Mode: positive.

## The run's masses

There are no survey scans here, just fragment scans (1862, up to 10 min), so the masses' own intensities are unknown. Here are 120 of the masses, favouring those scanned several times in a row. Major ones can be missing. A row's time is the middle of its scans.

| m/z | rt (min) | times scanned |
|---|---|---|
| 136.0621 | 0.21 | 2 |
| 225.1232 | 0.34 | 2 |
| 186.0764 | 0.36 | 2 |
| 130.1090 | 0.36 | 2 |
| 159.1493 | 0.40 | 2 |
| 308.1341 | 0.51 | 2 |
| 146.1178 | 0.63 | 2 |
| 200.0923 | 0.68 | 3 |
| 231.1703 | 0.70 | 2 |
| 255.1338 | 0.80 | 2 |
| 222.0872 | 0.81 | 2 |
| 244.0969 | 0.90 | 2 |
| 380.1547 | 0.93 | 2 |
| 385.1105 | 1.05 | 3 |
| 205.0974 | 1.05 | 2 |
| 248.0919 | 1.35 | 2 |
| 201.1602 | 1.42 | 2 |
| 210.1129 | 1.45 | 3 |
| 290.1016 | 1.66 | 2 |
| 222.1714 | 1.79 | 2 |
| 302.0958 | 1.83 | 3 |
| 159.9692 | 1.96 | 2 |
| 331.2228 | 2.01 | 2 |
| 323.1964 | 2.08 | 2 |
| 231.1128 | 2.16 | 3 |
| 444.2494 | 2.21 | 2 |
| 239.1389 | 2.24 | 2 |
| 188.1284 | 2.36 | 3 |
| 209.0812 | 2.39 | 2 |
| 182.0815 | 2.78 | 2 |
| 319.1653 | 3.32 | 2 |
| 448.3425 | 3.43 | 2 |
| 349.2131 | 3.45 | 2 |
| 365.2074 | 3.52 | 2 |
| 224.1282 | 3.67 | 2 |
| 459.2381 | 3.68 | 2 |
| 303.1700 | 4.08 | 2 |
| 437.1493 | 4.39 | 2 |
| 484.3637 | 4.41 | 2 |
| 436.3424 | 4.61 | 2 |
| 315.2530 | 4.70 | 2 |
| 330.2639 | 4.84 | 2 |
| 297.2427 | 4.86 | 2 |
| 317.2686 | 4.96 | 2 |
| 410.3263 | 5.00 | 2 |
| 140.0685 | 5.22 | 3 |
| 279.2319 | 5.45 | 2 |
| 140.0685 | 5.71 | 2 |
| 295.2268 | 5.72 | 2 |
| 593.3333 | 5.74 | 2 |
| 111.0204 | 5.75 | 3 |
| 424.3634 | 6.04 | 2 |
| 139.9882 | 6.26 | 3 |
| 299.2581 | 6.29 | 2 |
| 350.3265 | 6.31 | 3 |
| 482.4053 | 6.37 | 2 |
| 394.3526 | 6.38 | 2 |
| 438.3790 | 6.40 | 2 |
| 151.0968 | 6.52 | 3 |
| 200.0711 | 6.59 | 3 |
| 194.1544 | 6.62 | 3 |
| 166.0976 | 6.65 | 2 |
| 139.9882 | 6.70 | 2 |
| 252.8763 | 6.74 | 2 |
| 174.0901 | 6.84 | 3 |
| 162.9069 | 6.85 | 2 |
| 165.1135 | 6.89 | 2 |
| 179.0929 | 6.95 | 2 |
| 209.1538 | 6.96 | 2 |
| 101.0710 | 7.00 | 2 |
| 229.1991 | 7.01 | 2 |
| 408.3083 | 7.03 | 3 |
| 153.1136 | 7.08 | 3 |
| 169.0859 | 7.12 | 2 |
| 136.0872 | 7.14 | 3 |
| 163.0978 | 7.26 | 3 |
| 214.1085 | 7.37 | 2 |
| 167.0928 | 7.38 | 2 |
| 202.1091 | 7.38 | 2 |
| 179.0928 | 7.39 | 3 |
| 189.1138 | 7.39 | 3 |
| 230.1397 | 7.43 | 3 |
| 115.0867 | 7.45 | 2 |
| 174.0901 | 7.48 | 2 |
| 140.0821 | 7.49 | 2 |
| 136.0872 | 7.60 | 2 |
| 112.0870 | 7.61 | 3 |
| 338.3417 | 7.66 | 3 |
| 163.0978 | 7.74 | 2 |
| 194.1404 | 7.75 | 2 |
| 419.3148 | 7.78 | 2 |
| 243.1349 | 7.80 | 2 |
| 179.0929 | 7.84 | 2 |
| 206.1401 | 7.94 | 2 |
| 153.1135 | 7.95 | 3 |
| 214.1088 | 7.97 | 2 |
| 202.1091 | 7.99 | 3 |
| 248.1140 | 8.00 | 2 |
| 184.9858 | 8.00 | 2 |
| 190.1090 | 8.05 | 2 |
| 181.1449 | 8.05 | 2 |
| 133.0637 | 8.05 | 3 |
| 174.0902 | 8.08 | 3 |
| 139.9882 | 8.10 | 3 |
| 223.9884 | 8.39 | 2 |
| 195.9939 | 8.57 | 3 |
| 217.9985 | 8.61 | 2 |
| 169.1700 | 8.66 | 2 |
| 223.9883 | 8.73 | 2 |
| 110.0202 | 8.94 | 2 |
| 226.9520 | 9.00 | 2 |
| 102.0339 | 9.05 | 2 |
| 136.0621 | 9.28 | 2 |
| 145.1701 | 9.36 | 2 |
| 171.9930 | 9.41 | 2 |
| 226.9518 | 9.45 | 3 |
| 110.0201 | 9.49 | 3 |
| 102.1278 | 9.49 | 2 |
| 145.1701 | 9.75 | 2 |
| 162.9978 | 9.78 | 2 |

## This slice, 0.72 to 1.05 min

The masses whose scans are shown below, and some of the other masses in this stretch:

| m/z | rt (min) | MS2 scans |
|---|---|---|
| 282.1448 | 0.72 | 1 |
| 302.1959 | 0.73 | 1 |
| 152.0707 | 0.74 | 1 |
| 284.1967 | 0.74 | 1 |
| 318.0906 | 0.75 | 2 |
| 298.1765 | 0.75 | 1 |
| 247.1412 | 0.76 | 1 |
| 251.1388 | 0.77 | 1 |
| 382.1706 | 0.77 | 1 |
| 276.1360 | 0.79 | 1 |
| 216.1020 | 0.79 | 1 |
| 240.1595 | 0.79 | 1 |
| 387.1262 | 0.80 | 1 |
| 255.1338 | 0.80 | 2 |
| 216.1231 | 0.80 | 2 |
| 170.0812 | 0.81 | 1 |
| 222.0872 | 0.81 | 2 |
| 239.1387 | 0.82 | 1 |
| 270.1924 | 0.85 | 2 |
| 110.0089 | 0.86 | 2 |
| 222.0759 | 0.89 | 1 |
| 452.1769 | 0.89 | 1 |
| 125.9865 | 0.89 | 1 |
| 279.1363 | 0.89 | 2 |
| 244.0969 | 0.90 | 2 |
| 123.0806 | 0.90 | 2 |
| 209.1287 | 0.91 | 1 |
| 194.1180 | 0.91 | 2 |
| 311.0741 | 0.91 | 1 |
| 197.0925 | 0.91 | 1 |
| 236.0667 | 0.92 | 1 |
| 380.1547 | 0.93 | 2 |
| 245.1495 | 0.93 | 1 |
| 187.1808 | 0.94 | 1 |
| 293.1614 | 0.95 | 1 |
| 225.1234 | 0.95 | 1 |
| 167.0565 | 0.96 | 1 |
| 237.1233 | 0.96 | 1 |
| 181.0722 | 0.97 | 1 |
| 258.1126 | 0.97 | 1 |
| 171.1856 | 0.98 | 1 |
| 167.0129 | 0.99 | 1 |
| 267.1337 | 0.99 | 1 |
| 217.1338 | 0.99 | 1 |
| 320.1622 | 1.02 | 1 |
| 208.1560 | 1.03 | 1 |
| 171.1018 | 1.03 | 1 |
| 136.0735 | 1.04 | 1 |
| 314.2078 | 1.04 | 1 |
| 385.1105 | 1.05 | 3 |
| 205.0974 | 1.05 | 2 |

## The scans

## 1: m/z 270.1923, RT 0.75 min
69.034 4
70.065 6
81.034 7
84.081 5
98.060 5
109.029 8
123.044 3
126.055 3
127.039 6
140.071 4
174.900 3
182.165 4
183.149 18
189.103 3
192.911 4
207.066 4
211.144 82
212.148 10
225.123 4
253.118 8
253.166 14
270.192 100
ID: Ion C12H24N5O2+, likely [M+H]+ of C12H23N5O2; structure open.
Chance of each structure for C12H23N5O2 [M+H]+:
- cyclo(L-Leu-Arg), CC(C)CC1NC(=O)C(CCCNC(=N)N)NC1=O (0.36)
- CCC(C)C1NC(=O)C(CCCNC(=N)N)NC1=O (in silico) (0.08)
- none of these (0.56)
Assigned peaks:
- m/z 270.192 C12H24N5O2+ precursor
- m/z 253.166 C12H21N4O2+ loss of NH3
- m/z 211.144 C11H19N2O2+ loss of CH5N3
- m/z 183.149 C10H19N2O+ loss of C2H5N3O
- m/z 182.165 C10H20N3+ loss of C2H4N2O2
- m/z 140.071 C7H10NO2+ loss of C5H14N4
- m/z 109.029 C6H5O2+ loss of C6H19N5
- m/z 98.060 C5H8NO+ loss of C7H16N4O
- m/z 84.081 C5H10N+ loss of C7H14N4O2
- m/z 81.034 C5H5O+ loss of C7H19N5O
- m/z 70.065 C4H8N+
- m/z 69.034 C4H5O+

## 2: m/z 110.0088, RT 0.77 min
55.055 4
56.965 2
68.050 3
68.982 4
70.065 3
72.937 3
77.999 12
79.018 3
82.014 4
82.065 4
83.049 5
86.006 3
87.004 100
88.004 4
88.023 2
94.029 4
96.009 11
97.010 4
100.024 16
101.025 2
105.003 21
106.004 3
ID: Reads as magnesium adduct ion (MgC3H4NO2+).

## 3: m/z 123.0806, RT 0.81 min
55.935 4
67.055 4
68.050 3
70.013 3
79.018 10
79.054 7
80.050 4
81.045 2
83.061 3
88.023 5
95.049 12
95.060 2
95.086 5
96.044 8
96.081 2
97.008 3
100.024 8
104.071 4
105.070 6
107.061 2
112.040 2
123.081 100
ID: Ion C8H11O+, likely [M+H]+ of C8H10O; structure open.

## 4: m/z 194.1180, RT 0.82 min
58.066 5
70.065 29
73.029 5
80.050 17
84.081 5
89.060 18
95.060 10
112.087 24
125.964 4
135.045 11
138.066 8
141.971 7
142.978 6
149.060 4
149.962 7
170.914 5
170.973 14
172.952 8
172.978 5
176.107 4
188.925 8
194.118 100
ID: Tentative composition C11H16NO2+. This scan alone may not settle the call.

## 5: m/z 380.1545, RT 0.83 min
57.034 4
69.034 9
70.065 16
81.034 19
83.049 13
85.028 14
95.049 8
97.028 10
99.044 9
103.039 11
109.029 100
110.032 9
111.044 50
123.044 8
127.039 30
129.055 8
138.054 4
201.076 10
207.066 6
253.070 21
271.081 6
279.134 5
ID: Tentative composition C15H26NO10+.
Chance of each structure for C15H22O10 [M+NH4]+:
- COC1(C)OC2OC(COC(C)=O)C(OC(C)=O)C(OC(C)=O)C2O1 (0.14)
- COC1C(OC(C)=O)OC(COC(C)=O)C(OC(C)=O)C1OC(C)=O (0.06)
- COC1OC(COC(C)=O)C(OC(C)=O)C(OC(C)=O)C1OC(C)=O (0.04)
- none of these (0.76)
Assigned peaks:
- m/z 271.081 C12H15O7+
- m/z 253.070 C12H13O6+
- m/z 207.066 C11H11O4+
- m/z 201.076 C9H13O5+ loss of C6H13NO5
- m/z 129.055 C6H9O3+
- m/z 127.039 C6H7O3+
- m/z 123.044 C7H7O2+
- m/z 111.044 C6H7O2+
- m/z 109.029 C6H5O2+
- m/z 103.039 C4H7O3+
- m/z 99.044 C5H7O2+
- m/z 97.028 C5H5O2+
- m/z 95.049 C6H7O+
- m/z 85.028 C4H5O2+
- m/z 83.049 C5H7O+
- m/z 81.034 C5H5O+
- m/z 69.034 C4H5O+
- m/z 57.034 C3H5O+

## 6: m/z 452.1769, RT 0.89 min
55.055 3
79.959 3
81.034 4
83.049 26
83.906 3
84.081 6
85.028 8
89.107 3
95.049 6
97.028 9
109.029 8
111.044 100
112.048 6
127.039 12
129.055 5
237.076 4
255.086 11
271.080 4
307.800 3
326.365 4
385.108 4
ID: Ion C18H30NO12+, likely [M+NH4]+ of C18H26O12; structure open.
Assigned peaks:
- m/z 255.086 C12H15O6+ loss of C6H15NO6
- m/z 237.076 C12H13O5+
- m/z 129.055 C6H9O3+
- m/z 127.039 C6H7O3+
- m/z 111.044 C6H7O2+
- m/z 109.029 C6H5O2+
- m/z 97.028 C5H5O2+
- m/z 95.049 C6H7O+
- m/z 85.028 C4H5O2+
- m/z 83.049 C5H7O+

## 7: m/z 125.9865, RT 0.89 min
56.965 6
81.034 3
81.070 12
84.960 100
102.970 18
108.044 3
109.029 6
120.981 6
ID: Reads as calcium adduct ion (CaC3H4NO2+).

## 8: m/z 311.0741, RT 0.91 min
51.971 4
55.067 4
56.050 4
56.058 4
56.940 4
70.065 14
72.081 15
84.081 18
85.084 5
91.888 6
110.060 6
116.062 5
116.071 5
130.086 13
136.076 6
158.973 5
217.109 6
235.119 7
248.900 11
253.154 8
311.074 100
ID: Fragments with one fitting formula: 136.076 C8H10NO+, 130.086 C6H12NO2+, 116.071 C5H10NO2+, 110.060 C6H8NO+, 84.081 C5H10N+, 72.081 C4H10N+, 70.065 C4H8N+, 56.050 C3H6N+. Commonly read as 136.076 (tyrosine immonium), 84.081 (lysine or pipecolate immonium), 70.065 (proline immonium), though other structures fit. No confident formula. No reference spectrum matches.

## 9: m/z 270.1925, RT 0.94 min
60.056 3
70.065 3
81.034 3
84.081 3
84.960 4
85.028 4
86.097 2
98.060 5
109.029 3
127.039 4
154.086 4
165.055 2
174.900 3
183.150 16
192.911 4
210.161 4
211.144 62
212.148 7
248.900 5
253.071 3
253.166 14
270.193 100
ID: [M+H]+ of C12H23N5O2; a weak lead is cyclo(L-Leu-Arg), CC(C)CC1NC(=O)C(CCCNC(=N)N)NC1=O or something close to it. Likely class: Carboxylic acids and derivatives.
Chance of each structure for C12H23N5O2 [M+H]+:
- cyclo(L-Leu-Arg), CC(C)CC1NC(=O)C(CCCNC(=N)N)NC1=O (0.36)
- CCC(C)C1NC(=O)C(CCCNC(=N)N)NC1=O (in silico) (0.08)
- none of these (0.56)
Assigned peaks:
- m/z 270.193 C12H24N5O2+ precursor
- m/z 253.166 C12H21N4O2+ loss of NH3
- m/z 211.144 C11H19N2O2+ loss of CH5N3
- m/z 210.161 C11H20N3O+ loss of CH4N2O
- m/z 183.150 C10H19N2O+ loss of C2H5N3O
- m/z 154.086 C8H12NO2+ loss of C4H12N4
- m/z 109.029 C6H5O2+ loss of C6H19N5
- m/z 98.060 C5H8NO+ loss of C7H16N4O
- m/z 85.028 C4H5O2+ loss of C8H19N5
- m/z 84.081 C5H10N+ loss of C7H14N4O2
- m/z 81.034 C5H5O+ loss of C7H19N5O
- m/z 70.065 C4H8N+

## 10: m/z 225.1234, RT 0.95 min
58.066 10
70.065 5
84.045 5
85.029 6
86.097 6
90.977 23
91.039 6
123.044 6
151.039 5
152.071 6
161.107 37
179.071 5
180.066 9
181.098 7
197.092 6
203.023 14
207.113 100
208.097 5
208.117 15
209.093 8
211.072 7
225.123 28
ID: Ion C11H17N2O3+, likely [M+H]+ of C11H16N2O3; structure open. This scan alone may not settle the call.
Assigned peaks:
- m/z 225.123 C11H17N2O3+ precursor
- m/z 209.093 C10H13N2O3+ loss of CH4
- m/z 208.097 C11H14NO3+ loss of NH3
- m/z 207.113 C11H15N2O2+ loss of H2O
- m/z 197.092 C9H13N2O3+ loss of C2H4
- m/z 181.098 C9H13N2O2+ loss of C2H4O
- m/z 180.066 C9H10NO3+ loss of C2H7N
- m/z 179.071 C10H11O3+ loss of CH6N2
- m/z 161.107 C10H13N2+ loss of CH2O2 + H2O
- m/z 152.071 C8H10NO2+ loss of C3H7NO
- m/z 151.039 C8H7O3+ loss of C3H10N2
- m/z 123.044 C7H7O2+ loss of C4H10N2O
- m/z 91.039 C3H7O3+ loss of C8H10N2
- m/z 86.097 C5H12N+ loss of C6H5NO3
- m/z 85.029 C4H5O2+ loss of C7H12N2O
- m/z 84.045 C4H6NO+ loss of C7H11NO2
- m/z 70.065 C4H8N+ loss of C7H9NO3
- m/z 58.066 C3H8N+ loss of C8H9NO3

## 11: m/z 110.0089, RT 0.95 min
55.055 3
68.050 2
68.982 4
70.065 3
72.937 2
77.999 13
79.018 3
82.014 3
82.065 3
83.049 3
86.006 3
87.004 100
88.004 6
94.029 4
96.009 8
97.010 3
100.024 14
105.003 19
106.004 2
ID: Reads as magnesium adduct ion (MgC3H4NO2+).

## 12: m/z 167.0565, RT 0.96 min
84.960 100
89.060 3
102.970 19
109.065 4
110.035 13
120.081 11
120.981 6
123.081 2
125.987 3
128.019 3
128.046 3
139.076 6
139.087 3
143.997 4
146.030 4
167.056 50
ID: Tentative composition C6H7N4O2+. Much of the strong signal is not assigned to this ion.

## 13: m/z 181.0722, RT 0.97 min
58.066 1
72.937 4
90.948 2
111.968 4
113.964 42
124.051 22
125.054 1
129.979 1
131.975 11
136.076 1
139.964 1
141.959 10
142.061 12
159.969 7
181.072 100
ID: The ion is C7H9N4O2+.

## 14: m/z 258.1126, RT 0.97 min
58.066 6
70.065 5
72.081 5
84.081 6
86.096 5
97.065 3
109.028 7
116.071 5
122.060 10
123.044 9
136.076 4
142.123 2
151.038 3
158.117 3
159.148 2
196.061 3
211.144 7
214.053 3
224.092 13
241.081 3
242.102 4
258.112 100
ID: Tentative composition C15H16NO3+. This scan alone may not settle the call.
Assigned peaks:
- m/z 258.112 C15H16NO3+ precursor
- m/z 151.038 C8H7O3+ loss of C7H9N
- m/z 136.076 C8H10NO+ loss of C7H6O2
- m/z 123.044 C7H7O2+ loss of C8H9NO
- m/z 122.060 C7H8NO+ loss of C8H8O2
- m/z 116.071 C5H10NO2+ loss of C10H6O
- m/z 109.028 C6H5O2+ loss of C9H11NO
- m/z 97.065 C6H9O+ loss of C9H7NO2
- m/z 84.081 C5H10N+ loss of C10H6O3
- m/z 72.081 C4H10N+ loss of C11H6O3
- m/z 70.065 C4H8N+ loss of C11H8O3
- m/z 58.066 C3H8N+

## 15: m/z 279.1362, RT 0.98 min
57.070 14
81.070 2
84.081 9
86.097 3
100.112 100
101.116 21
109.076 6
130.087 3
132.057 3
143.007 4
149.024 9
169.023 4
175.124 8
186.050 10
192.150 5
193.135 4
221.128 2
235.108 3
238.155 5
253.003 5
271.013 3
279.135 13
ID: Fragments with one fitting formula: 109.076 C6H9N2+, 100.112 C6H14N+, 84.081 C5H10N+, 57.070 C4H9+. No confident formula. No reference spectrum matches.

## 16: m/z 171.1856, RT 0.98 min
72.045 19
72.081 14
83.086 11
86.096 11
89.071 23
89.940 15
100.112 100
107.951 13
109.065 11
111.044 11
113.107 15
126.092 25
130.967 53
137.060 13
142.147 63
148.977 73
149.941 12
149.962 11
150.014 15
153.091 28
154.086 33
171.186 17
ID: Ion C10H23N2+, likely [M+H]+ of C10H22N2; structure open. Much of the strong signal is not assigned to this ion.

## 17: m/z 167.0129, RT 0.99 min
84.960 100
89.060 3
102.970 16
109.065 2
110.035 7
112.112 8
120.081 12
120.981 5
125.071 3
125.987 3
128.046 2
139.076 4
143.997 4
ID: Reads as calcium adduct ion (CaC5H7N2O2+).

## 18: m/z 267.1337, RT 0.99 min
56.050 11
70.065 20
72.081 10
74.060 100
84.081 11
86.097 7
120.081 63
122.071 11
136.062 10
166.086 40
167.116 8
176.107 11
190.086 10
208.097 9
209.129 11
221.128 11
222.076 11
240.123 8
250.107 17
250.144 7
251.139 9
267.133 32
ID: [M+H]+ of C13H18N2O4; probably H-Thr-Phe-OH, CC(O)C(N)C(=O)NC(Cc1ccccc1)C(=O)O or a near isomer. Likely class: Carboxylic acids and derivatives.
Assigned peaks:
- m/z 267.133 C13H19N2O4+ precursor
- m/z 250.107 C13H16NO4+ loss of NH3
- m/z 240.123 C12H18NO4+ loss of HCN
- m/z 222.076 C11H12NO4+ loss of C2H7N
- m/z 221.128 C12H17N2O2+ loss of CH2O2
- m/z 209.129 C11H17N2O2+ loss of C2H2O2
- m/z 208.097 C11H14NO3+ loss of C2H5NO
- m/z 190.086 C11H12NO2+ loss of C2H7NO2
- m/z 176.107 C11H14NO+ loss of C2H5NO3
- m/z 166.086 C9H12NO2+ loss of C4H7NO2
- m/z 120.081 C8H10N+ loss of C5H9NO4
- m/z 86.097 C5H12N+ loss of C8H7NO4
- m/z 84.081 C5H10N+ loss of C8H9NO4
- m/z 74.060 C3H8NO+ loss of C10H11NO3
- m/z 72.081 C4H10N+ loss of C9H9NO4
- m/z 70.065 C4H8N+ loss of C9H11NO4
- m/z 56.050 C3H6N+

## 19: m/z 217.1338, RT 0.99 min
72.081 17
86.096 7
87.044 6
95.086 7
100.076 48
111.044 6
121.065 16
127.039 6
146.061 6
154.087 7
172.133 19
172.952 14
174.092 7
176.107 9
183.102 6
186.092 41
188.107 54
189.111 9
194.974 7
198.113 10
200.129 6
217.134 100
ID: Tentative composition C13H17N2O+.
Assigned peaks:
- m/z 217.134 C13H17N2O+ precursor
- m/z 188.107 C12H14NO+ loss of CH3N
- m/z 186.092 C12H12NO+ loss of CH5N
- m/z 176.107 C11H14NO+ loss of C2H3N
- m/z 174.092 C11H12NO+ loss of C2H5N
- m/z 146.061 C9H8NO+ loss of C4H9N
- m/z 121.065 C8H9O+ loss of C5H8N2
- m/z 100.076 C5H10NO+ loss of C8H7N
- m/z 95.086 C7H11+ loss of C6H6N2O
- m/z 86.096 C5H12N+ loss of C8H5NO
- m/z 72.081 C4H10N+ loss of C9H7NO

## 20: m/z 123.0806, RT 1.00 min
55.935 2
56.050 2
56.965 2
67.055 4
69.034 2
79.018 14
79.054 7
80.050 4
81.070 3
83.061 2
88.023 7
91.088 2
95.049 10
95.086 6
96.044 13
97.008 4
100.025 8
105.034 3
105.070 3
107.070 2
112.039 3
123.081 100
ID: Ion C8H11O+, likely [M+H]+ of C8H10O; structure open.

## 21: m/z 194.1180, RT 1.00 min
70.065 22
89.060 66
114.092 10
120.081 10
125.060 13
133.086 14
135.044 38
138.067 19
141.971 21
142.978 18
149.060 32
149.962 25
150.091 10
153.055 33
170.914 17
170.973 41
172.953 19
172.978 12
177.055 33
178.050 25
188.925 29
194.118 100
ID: The ion is C11H16NO2+. This scan alone may not settle the call.

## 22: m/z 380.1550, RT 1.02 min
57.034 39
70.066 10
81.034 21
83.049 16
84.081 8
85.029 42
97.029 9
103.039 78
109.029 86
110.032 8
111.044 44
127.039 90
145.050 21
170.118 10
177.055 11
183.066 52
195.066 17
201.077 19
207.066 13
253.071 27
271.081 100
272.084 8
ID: Ion C15H26NO10+, likely [M+NH4]+ of C15H22O10; structure open.
Assigned peaks:
- m/z 271.081 C12H15O7+
- m/z 253.071 C12H13O6+
- m/z 207.066 C11H11O4+
- m/z 201.077 C9H13O5+ loss of C6H13NO5
- m/z 195.066 C10H11O4+
- m/z 183.066 C9H11O4+ loss of C6H15NO6
- m/z 177.055 C10H9O3+
- m/z 170.118 C9H16NO2+
- m/z 145.050 C6H9O4+
- m/z 127.039 C6H7O3+
- m/z 111.044 C6H7O2+
- m/z 109.029 C6H5O2+
- m/z 103.039 C4H7O3+
- m/z 97.029 C5H5O2+
- m/z 85.029 C4H5O2+
- m/z 83.049 C5H7O+
- m/z 81.034 C5H5O+
- m/z 57.034 C3H5O+

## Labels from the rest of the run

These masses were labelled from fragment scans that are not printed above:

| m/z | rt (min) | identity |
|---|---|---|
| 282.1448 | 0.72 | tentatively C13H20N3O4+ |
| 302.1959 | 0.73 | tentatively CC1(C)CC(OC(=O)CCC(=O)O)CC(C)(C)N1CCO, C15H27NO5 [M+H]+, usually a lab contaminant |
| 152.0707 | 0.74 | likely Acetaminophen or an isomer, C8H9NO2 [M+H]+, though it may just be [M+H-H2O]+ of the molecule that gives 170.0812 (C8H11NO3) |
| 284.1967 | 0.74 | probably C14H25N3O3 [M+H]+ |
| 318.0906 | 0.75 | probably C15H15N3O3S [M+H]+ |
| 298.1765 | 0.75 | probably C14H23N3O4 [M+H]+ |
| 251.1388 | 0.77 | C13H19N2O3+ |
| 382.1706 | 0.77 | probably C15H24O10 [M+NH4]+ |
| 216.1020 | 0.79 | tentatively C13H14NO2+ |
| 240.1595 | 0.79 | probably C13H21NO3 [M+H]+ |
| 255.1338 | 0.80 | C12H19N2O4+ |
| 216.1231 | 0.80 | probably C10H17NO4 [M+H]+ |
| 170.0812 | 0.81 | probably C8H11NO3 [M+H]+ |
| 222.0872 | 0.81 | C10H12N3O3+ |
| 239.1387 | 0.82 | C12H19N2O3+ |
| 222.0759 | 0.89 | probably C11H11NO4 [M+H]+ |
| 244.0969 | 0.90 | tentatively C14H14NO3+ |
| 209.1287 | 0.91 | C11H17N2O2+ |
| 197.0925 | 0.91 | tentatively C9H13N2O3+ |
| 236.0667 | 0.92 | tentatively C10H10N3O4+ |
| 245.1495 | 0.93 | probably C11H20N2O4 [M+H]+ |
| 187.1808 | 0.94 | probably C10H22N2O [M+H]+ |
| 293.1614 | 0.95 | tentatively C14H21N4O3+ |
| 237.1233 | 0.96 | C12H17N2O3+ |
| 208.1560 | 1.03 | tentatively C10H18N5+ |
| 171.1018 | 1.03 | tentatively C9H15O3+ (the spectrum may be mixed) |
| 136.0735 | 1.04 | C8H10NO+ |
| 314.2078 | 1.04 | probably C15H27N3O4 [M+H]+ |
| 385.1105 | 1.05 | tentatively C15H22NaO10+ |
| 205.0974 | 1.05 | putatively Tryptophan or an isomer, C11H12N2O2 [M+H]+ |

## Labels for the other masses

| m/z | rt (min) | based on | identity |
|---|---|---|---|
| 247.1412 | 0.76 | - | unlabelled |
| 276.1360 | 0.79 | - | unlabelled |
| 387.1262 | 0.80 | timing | probably [M+Na]+ of the molecule that gives 382.1706 (C15H24O10) |
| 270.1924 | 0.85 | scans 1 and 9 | tentatively cyclo(L-Leu-Arg) or an isomer, C12H23N5O2 [M+H]+ |
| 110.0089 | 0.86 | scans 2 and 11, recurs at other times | probably a magnesium adduct ion (perhaps background, or a peak's tail) |
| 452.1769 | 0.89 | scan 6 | probably C18H26O12 [M+NH4]+ |
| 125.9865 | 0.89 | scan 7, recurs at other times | probably a calcium adduct ion (perhaps background, or a peak's tail) |
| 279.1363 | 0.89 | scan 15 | unlabelled |
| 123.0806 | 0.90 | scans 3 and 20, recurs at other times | probably C8H10O [M+H]+ (perhaps background, or a peak's tail) |
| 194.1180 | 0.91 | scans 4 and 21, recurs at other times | tentatively C11H16NO2+ (perhaps background, or a peak's tail) |
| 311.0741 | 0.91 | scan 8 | unlabelled |
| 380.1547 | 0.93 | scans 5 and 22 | probably C15H22O10 [M+NH4]+ |
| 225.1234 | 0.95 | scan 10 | probably C11H16N2O3 [M+H]+ |
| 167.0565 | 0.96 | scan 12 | tentatively C6H7N4O2+ (the spectrum may be mixed) |
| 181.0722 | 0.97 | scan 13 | probably C7H9N4O2+ |
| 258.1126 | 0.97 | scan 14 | tentatively C15H16NO3+ |
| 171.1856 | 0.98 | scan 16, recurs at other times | probably C10H22N2 [M+H]+ (the spectrum may be mixed) (perhaps background, or a peak's tail) |
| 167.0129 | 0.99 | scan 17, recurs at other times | probably a calcium adduct ion (perhaps background, or a peak's tail) |
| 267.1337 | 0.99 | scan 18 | likely H-Thr-Phe-OH or an isomer, C13H18N2O4 [M+H]+ |
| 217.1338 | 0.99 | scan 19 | tentatively C13H17N2O+ |
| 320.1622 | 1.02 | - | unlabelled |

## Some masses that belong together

- At 0.77 min, 2 masses probably come from one molecule, C15H24O10: 382.1706 [M+NH4]+ and 387.1262 [M+Na]+.